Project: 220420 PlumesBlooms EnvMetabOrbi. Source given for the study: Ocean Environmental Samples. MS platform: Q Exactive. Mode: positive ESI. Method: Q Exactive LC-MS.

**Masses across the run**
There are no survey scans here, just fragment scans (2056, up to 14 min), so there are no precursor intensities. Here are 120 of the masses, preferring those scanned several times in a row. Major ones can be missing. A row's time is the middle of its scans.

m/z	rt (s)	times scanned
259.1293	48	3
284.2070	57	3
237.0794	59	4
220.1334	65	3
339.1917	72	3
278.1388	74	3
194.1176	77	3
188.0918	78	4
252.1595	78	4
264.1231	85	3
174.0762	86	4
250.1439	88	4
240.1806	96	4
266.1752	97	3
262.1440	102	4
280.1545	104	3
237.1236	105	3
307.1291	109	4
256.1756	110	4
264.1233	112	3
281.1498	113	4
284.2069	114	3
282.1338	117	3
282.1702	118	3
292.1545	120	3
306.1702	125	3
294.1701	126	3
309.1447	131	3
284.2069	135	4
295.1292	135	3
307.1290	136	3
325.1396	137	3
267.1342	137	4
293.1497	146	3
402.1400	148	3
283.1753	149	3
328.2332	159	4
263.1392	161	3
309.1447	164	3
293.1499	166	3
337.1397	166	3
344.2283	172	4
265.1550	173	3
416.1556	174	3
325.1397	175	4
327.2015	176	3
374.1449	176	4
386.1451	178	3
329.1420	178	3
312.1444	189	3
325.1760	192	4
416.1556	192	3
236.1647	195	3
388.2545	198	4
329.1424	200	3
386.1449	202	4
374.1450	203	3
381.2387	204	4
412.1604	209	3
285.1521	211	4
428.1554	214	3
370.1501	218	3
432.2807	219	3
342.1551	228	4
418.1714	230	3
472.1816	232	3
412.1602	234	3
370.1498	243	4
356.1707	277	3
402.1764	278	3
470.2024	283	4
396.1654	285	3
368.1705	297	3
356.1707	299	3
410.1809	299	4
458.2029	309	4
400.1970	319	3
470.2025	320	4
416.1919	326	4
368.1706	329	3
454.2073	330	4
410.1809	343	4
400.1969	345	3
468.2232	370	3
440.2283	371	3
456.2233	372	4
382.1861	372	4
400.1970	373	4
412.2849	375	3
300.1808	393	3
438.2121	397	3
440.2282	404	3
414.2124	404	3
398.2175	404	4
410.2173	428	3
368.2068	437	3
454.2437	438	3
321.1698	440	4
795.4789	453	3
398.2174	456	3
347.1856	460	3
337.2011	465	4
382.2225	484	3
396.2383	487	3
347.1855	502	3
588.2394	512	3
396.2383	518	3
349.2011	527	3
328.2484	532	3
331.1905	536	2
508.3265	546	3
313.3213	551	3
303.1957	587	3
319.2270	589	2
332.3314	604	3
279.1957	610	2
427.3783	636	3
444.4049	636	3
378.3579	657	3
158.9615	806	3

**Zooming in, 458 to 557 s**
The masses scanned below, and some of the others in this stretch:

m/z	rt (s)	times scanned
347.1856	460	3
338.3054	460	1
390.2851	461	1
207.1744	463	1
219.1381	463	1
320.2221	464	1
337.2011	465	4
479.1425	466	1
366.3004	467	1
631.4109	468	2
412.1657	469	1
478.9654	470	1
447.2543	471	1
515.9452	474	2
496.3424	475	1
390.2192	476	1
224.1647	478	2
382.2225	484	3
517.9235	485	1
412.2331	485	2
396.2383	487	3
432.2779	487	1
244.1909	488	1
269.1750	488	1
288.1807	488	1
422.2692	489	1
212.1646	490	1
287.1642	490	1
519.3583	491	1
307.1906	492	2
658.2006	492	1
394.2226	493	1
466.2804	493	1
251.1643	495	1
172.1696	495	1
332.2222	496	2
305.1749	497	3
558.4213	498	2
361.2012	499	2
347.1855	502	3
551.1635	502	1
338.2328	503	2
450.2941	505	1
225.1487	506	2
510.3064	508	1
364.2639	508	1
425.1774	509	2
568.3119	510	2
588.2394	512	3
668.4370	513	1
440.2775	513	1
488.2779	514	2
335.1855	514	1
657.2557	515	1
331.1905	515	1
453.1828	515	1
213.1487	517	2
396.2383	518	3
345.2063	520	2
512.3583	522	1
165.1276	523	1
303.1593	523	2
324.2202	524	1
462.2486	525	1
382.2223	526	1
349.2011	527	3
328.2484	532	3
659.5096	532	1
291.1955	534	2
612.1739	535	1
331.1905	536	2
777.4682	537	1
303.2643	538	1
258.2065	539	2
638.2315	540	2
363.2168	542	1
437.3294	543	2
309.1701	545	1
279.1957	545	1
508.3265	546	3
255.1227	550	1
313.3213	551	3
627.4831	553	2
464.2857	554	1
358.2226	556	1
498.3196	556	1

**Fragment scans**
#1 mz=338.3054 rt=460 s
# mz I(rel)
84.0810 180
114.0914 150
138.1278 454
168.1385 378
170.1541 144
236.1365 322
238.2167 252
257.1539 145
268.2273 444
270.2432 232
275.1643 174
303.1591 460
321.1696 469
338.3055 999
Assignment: The ion is C21H40NO2+. (p = 0.98).
Fragment ions:
84.0810: C5H10N+
114.0914: C6H12NO+
138.1278: C9H16N+
168.1385: C10H18NO+
170.1541: C10H20NO+
238.2167: C15H28NO+
268.2273: C16H30NO2+
270.2432: C16H32NO2+
338.3055: precursor

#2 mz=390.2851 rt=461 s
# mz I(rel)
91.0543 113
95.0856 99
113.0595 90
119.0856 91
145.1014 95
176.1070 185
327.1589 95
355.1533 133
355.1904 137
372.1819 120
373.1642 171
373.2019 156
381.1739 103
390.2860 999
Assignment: By mass alone: 119.0856 C9H11+, 113.0595 C6H9O2+, 95.0856 C7H11+, 91.0543 C7H7+. Often a marker: 91.0543 (benzyl or tropylium); isomers are possible.

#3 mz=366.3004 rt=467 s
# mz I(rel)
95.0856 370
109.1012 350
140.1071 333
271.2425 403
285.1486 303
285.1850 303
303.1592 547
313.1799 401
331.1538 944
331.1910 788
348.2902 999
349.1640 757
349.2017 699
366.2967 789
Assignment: Losses from the precursor: H2O to 348.2902. By mass alone: 140.1071 C8H14NO+, 109.1012 C8H13+, 95.0856 C7H11+.

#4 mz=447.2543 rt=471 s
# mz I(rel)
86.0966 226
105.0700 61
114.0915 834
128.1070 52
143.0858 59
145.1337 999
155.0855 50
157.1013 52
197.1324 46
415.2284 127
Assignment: Losses from the precursor: CH4O to 415.2284. By mass alone: 157.1013 C12H13+, 155.0855 C12H11+, 145.1337 C7H17N2O+, 143.0858 C11H11+, 128.1070 C7H14NO+, 114.0915 C6H12NO+, 105.0700 C8H9+, 86.0966 C5H12N+. Often a marker: 86.0966 (leucine or isoleucine immonium); isomers are possible.

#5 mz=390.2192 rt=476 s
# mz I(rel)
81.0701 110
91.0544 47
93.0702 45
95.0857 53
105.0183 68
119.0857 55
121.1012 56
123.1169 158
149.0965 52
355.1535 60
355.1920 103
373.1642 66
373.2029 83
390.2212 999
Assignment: By mass alone: 149.0965 C10H13O+, 123.1169 C9H15+, 121.1012 C9H13+, 119.0857 C9H11+, 105.0183 C3H5O4+, 95.0857 C7H11+, 93.0702 C7H9+, 91.0544 C7H7+, 81.0701 C6H9+. Often a marker: 91.0544 (benzyl or tropylium); isomers are possible.

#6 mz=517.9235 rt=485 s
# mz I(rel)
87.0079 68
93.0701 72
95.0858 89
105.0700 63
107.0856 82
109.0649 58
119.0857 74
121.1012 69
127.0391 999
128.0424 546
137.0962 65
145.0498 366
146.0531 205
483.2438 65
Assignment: By mass alone: 145.0498 C6H9O4+, 137.0962 C9H13O+, 127.0391 C6H7O3+, 121.1012 C9H13+, 119.0857 C9H11+, 109.0649 C7H9O+, 107.0856 C8H11+, 105.0700 C8H9+, 95.0858 C7H11+, 93.0701 C7H9+, 87.0079 C3H3O3+.

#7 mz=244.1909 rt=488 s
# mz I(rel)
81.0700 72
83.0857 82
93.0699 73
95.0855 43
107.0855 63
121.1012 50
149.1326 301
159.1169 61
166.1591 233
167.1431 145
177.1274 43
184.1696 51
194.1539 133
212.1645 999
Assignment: Ion C13H26NO3+, likely [M+H]+ of C13H25NO3; structure open. (p = 1.00). Class: Fatty Acyls.
Fragment ions:
81.0700: C6H9+
83.0857: C6H11+
93.0699: C7H9+
95.0855: C7H11+
107.0855: C8H11+
121.1012: C9H13+
149.1326: C11H17+
159.1169: C12H15+
166.1591: C11H20N+
167.1431: C11H19O+
177.1274: C12H17O+
184.1696: C11H22NO+
194.1539: C12H20NO+
212.1645: C12H22NO2+

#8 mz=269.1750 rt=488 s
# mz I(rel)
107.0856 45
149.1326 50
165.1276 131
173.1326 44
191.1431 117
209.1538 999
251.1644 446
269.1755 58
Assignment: Ion C15H25O4+, likely [M+H]+ of C15H24O4; structure open. (p = 0.93).
Fragment ions:
107.0856: C8H11+
149.1326: C11H17+
165.1276: C11H17O+
173.1326: C13H17+
191.1431: C13H19O+
209.1538: C13H21O2+
251.1644: C15H23O3+
269.1755: precursor

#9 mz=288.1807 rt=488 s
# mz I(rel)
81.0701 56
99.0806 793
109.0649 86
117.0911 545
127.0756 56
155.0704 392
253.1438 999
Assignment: The ion is C14H26NO5+. (p = 1.00).
Fragment ions:
81.0701: C6H9+
99.0806: C6H11O+
109.0649: C7H9O+
117.0911: C6H13O2+
127.0756: C7H11O2+
155.0704: C8H11O3+
253.1438: C14H21O4+

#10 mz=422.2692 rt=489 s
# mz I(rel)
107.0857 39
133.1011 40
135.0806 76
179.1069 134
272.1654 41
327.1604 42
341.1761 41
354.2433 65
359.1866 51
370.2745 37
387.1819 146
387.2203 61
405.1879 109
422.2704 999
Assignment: By mass alone: 135.0806 C9H11O+, 107.0857 C8H11+.

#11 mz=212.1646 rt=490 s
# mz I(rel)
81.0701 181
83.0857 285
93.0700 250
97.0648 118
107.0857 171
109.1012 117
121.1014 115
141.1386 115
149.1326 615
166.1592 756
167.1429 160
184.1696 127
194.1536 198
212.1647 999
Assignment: The ion is C12H22NO2+. (p = 1.00).
Fragment ions:
81.0701: C6H9+
83.0857: C6H11+
93.0700: C7H9+
97.0648: C6H9O+
107.0857: C8H11+
109.1012: C8H13+
121.1014: C9H13+
149.1326: C11H17+
166.1592: C11H20N+
167.1429: C11H19O+
184.1696: C11H22NO+
194.1536: C12H20NO+
212.1647: precursor

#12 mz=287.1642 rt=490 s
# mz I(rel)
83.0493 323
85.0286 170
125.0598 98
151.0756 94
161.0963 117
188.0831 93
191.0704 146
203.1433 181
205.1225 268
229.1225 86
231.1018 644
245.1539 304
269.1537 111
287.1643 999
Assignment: The ion is C18H23O3+. (p = 0.99).
Fragment ions:
83.0493: C5H7O+
85.0286: C4H5O2+
125.0598: C7H9O2+
151.0756: C9H11O2+
161.0963: C11H13O+
188.0831: C12H12O2+•
191.0704: C11H11O3+
203.1433: C14H19O+
205.1225: C13H17O2+
229.1225: C15H17O2+
231.1018: C14H15O3+
245.1539: C16H21O2+
269.1537: C18H21O2+
287.1643: precursor

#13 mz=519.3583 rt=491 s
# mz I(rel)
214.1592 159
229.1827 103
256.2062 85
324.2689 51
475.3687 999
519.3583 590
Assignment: Ion C33H47N2O3+, likely [M+H]+ of C33H46N2O3; structure open. (p = 0.73).
Fragment ions:
214.1592: C15H20N+
229.1827: C16H23N+•
256.2062: C18H26N+
324.2689: C23H34N+
475.3687: C32H47N2O+
519.3583: precursor

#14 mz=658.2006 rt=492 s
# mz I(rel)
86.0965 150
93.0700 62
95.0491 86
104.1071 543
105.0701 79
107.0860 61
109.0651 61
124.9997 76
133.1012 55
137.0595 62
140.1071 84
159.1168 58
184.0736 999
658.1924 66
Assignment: By mass alone: 159.1168 C12H15+, 140.1071 C8H14NO+, 109.0651 C7H9O+, 107.0860 C8H11+, 105.0701 C8H9+, 104.1071 C5H14NO+, 95.0491 C6H7O+, 93.0700 C7H9+, 86.0965 C5H12N+. Often a marker: 104.1071 (choline); isomers are possible.

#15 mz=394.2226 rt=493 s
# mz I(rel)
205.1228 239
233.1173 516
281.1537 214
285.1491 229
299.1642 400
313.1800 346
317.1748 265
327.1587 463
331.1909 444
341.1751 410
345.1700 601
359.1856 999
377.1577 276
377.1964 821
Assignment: Ion C21H32NO6+, likely [M+NH4]+ of C21H28O6; structure open. (p = 0.96).
Fragment ions:
205.1228: C13H17O2+
233.1173: C14H17O3+
281.1537: C19H21O2+
285.1491: C18H21O3+
299.1642: C19H23O3+
313.1800: C20H25O3+
317.1748: C19H25O4+
327.1587: C20H23O4+
331.1909: C20H27O4+
341.1751: C21H25O4+
345.1700: C20H25O5+
359.1856: C21H27O5+
377.1964: C21H29O6+

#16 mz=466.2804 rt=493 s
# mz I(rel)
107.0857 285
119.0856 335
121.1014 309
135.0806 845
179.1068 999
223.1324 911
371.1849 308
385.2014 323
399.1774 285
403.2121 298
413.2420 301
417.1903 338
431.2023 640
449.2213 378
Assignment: The ion is C25H40NO7+. (p = 0.96).
Fragment ions:
107.0857: C8H11+
119.0856: C9H11+
121.1014: C9H13+
135.0806: C9H11O+
179.1068: C11H15O2+
223.1324: C13H19O3+
371.1849: C22H27O5+
385.2014: C23H29O5+
403.2121: C23H31O6+
413.2420: C21H35NO7+•

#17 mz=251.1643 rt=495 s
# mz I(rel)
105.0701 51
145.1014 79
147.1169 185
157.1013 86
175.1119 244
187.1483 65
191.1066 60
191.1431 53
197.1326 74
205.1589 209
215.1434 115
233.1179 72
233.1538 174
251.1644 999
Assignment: Ion C15H23O3+, likely [M+H]+ of C15H22O3; structure open. (p = 0.92).
Fragment ions:
105.0701: C8H9+
147.1169: C11H15+
157.1013: C12H13+
175.1119: C12H15O+
187.1483: C14H19+
191.1066: C12H15O2+
191.1431: C13H19O+
197.1326: C15H17+
205.1589: C14H21O+
215.1434: C15H19O+
233.1538: C15H21O2+
251.1644: precursor

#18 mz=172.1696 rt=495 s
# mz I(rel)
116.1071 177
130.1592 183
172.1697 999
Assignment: Ion C10H22NO+, likely [M+H]+ of C10H21NO; structure open. (p = 0.92). Class: Carboxylic acids and derivatives.
Fragment ions:
116.1071: C6H14NO+
130.1592: C8H20N+
172.1697: precursor
Possible structures for C10H21NO [M+H]+ (probability):
N,N-Dibutylacetamide, CCCCN(CCCC)C(C)=O (29%)
not listed (71%)

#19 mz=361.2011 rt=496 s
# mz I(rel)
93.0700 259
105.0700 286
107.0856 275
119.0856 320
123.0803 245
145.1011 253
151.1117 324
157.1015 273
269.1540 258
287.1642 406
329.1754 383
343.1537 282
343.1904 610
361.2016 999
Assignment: The ion is C21H29O5+. (p = 1.00).
Fragment ions:
93.0700: C7H9+
105.0700: C8H9+
107.0856: C8H11+
119.0856: C9H11+
123.0803: C8H11O+
151.1117: C10H15O+
157.1015: C12H13+
269.1540: C18H21O2+
287.1642: C18H23O3+
329.1754: C20H25O4+
343.1904: C21H27O4+
361.2016: precursor

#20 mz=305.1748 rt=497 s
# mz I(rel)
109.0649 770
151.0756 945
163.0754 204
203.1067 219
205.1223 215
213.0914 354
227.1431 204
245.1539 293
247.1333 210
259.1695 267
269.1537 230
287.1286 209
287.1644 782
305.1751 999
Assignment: The ion is C18H25O4+. (p = 1.00).
Fragment ions:
109.0649: C7H9O+
151.0756: C9H11O2+
163.0754: C10H11O2+
203.1067: C13H15O2+
205.1223: C13H17O2+
227.1431: C16H19O+
245.1539: C16H21O2+
247.1333: C15H19O3+
259.1695: C17H23O2+
269.1537: C18H21O2+
287.1644: C18H23O3+
305.1751: precursor

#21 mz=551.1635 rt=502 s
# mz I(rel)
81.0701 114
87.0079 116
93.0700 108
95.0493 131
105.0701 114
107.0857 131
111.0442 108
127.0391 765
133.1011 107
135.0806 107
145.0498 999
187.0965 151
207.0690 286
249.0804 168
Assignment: By mass alone: 145.0498 C6H9O4+, 135.0806 C9H11O+, 127.0391 C6H7O3+, 111.0442 C6H7O2+, 107.0857 C8H11+, 105.0701 C8H9+, 95.0493 C6H7O+, 93.0700 C7H9+, 87.0079 C3H3O3+, 81.0701 C6H9+. Tentative formulas, best first: C19H35O16S+ 0.12.

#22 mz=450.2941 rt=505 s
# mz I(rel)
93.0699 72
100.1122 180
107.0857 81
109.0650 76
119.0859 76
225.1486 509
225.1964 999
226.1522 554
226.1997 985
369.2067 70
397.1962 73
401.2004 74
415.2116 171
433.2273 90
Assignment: By mass alone: 119.0859 C9H11+, 109.0650 C7H9O+, 107.0857 C8H11+, 100.1122 C6H14N+, 93.0699 C7H9+.

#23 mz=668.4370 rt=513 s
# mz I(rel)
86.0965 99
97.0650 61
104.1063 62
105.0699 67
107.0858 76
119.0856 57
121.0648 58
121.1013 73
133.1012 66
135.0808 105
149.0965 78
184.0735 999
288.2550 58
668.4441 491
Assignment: By mass alone: 149.0965 C10H13O+, 135.0808 C9H11O+, 121.1013 C9H13+, 121.0648 C8H9O+, 119.0856 C9H11+, 107.0858 C8H11+, 105.0699 C8H9+, 97.0650 C6H9O+, 86.0965 C5H12N+.

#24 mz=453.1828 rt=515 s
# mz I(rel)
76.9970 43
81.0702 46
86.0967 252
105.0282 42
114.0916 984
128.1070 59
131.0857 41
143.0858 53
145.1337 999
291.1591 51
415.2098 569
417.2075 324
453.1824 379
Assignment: Losses from the precursor: HCl to 417.2075. By mass alone: 145.1337 C7H17N2O+, 143.0858 C11H11+, 128.1070 C7H14NO+, 114.0916 C6H12NO+, 86.0967 C5H12N+. Often a marker: 86.0967 (leucine or isoleucine immonium); isomers are possible.

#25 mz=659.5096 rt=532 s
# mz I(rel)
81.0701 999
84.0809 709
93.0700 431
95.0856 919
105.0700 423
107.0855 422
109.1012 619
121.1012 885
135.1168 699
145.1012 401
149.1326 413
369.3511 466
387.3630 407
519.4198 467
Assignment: By mass alone: 149.1326 C11H17+, 135.1168 C10H15+, 121.1012 C9H13+, 109.1012 C8H13+, 107.0855 C8H11+, 105.0700 C8H9+, 95.0856 C7H11+, 93.0700 C7H9+, 84.0809 C5H10N+, 81.0701 C6H9+. Often a marker: 84.0809 (lysine or pipecolate immonium); isomers are possible.

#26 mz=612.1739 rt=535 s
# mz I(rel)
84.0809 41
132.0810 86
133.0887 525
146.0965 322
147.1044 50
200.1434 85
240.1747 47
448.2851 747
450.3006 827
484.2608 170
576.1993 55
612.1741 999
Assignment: By mass alone: 146.0965 C10H12N+, 132.0810 C9H10N+, 84.0809 C5H10N+.

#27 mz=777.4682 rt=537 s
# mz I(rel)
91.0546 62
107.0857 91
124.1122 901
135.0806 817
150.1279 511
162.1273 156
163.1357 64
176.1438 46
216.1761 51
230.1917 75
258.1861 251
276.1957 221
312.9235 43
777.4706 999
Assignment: By mass alone: 150.1279 C10H16N+, 135.0806 C9H11O+, 124.1122 C8H14N+, 107.0857 C8H11+, 91.0546 C7H7+.

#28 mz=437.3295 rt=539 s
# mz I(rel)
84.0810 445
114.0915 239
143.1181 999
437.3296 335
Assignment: By mass alone: 143.1181 C7H15N2O+, 114.0915 C6H12NO+, 84.0810 C5H10N+. Often a marker: 84.0810 (lysine or pipecolate immonium); isomers are possible.

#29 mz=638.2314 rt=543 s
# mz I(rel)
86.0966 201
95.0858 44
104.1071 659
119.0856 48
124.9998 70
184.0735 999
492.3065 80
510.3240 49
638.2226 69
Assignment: By mass alone: 104.1071 C5H14NO+, 86.0966 C5H12N+. Often a marker: 104.1071 (choline); isomers are possible.

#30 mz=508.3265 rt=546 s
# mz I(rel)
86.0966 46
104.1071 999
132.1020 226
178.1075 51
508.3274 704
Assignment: Likely CCC=CCC=CCC=CCC=CCC=CCC(=O)OCC(O)COC(OCC[N+](C)(C)C)C(=O)[O-] or a close isomer (C28H45NO7, [M+H]+). (p = 0.71).
Fragment ions:
86.0966: C5H12N+
104.1071: C5H14NO+
132.1020: C6H14NO2+
178.1075: C7H16NO4+
508.3274: precursor

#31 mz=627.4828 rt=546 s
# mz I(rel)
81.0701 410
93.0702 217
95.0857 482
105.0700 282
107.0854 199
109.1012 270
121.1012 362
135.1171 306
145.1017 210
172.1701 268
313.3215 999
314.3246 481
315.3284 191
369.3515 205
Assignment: Ion C36H67O8+, likely [M+H]+ of C36H66O8; structure open. A better scan would help confirm this. (p = 0.78).
Fragment ions:
81.0701: C6H9+
93.0702: C7H9+
95.0857: C7H11+
105.0700: C8H9+
107.0854: C8H11+
109.1012: C8H13+
121.1012: C9H13+
135.1171: C10H15+

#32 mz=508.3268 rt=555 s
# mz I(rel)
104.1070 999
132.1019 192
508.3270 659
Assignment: Likely CCC=CCC=CCC=CCC=CCC=CCC(=O)OCC(O)COC(OCC[N+](C)(C)C)C(=O)[O-] or a close isomer (C28H45NO7, [M+H]+). (p = 0.71).
Fragment ions:
104.1070: C5H14NO+
132.1019: C6H14NO2+
508.3270: precursor

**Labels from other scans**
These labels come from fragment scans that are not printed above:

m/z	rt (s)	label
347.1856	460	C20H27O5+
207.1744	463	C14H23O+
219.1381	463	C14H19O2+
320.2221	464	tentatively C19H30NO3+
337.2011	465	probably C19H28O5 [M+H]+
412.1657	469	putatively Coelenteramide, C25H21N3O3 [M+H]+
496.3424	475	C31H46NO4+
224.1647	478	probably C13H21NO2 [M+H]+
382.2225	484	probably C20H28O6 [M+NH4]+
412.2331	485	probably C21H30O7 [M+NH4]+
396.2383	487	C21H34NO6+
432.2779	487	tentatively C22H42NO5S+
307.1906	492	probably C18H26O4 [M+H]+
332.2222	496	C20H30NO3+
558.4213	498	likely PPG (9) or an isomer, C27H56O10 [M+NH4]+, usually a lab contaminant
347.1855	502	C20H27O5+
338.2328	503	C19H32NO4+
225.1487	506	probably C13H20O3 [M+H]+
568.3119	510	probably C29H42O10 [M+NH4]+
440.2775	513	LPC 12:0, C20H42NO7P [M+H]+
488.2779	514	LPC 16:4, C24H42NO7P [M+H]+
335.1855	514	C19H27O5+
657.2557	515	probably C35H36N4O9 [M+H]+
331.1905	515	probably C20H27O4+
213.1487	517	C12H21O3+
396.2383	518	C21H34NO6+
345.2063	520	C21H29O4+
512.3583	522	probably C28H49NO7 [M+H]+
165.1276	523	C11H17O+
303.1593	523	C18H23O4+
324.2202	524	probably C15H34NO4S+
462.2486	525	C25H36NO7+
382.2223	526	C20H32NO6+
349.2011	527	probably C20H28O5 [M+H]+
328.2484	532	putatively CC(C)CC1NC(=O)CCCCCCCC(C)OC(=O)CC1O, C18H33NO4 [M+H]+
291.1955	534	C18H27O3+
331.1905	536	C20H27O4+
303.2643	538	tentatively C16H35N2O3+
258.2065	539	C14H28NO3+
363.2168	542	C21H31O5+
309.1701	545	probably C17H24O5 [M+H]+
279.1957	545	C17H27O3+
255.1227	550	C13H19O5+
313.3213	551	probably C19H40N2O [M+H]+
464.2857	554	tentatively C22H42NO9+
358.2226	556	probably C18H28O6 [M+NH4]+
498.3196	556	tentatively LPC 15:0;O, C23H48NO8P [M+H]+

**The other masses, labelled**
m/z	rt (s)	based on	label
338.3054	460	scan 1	C21H40NO2+
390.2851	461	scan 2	no label
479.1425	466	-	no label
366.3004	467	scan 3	no label
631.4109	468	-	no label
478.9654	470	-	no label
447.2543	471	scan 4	no label
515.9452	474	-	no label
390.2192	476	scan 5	no label
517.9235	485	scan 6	no label
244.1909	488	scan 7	probably C13H25NO3 [M+H]+
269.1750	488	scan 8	probably C15H24O4 [M+H]+
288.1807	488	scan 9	C14H26NO5+
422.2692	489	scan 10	no label
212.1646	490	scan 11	C12H22NO2+
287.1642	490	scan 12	C18H23O3+
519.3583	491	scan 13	probably C33H46N2O3 [M+H]+
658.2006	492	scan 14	no label
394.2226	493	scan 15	probably C21H28O6 [M+NH4]+
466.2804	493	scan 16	C25H40NO7+
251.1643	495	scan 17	probably C15H22O3 [M+H]+
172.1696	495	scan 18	probably C10H21NO [M+H]+
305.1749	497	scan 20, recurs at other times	C18H25O4+ (perhaps background, or a peak's tail)
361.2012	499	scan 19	C21H29O5+
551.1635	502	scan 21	no label
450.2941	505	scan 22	no label
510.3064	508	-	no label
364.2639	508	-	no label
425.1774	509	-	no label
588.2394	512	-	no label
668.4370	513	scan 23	no label
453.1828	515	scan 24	no label
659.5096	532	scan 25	no label
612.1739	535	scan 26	no label
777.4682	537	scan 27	no label
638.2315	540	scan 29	no label
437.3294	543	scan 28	no label
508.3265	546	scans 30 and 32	likely CCC=CCC=CCC=CCC=CCC=CCC(=O)OCC(O)COC(OCC[N+](C)(C)C)C(=O)[O-] or an isomer, C28H45NO7 [M+H]+
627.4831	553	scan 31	probably C36H66O8 [M+H]+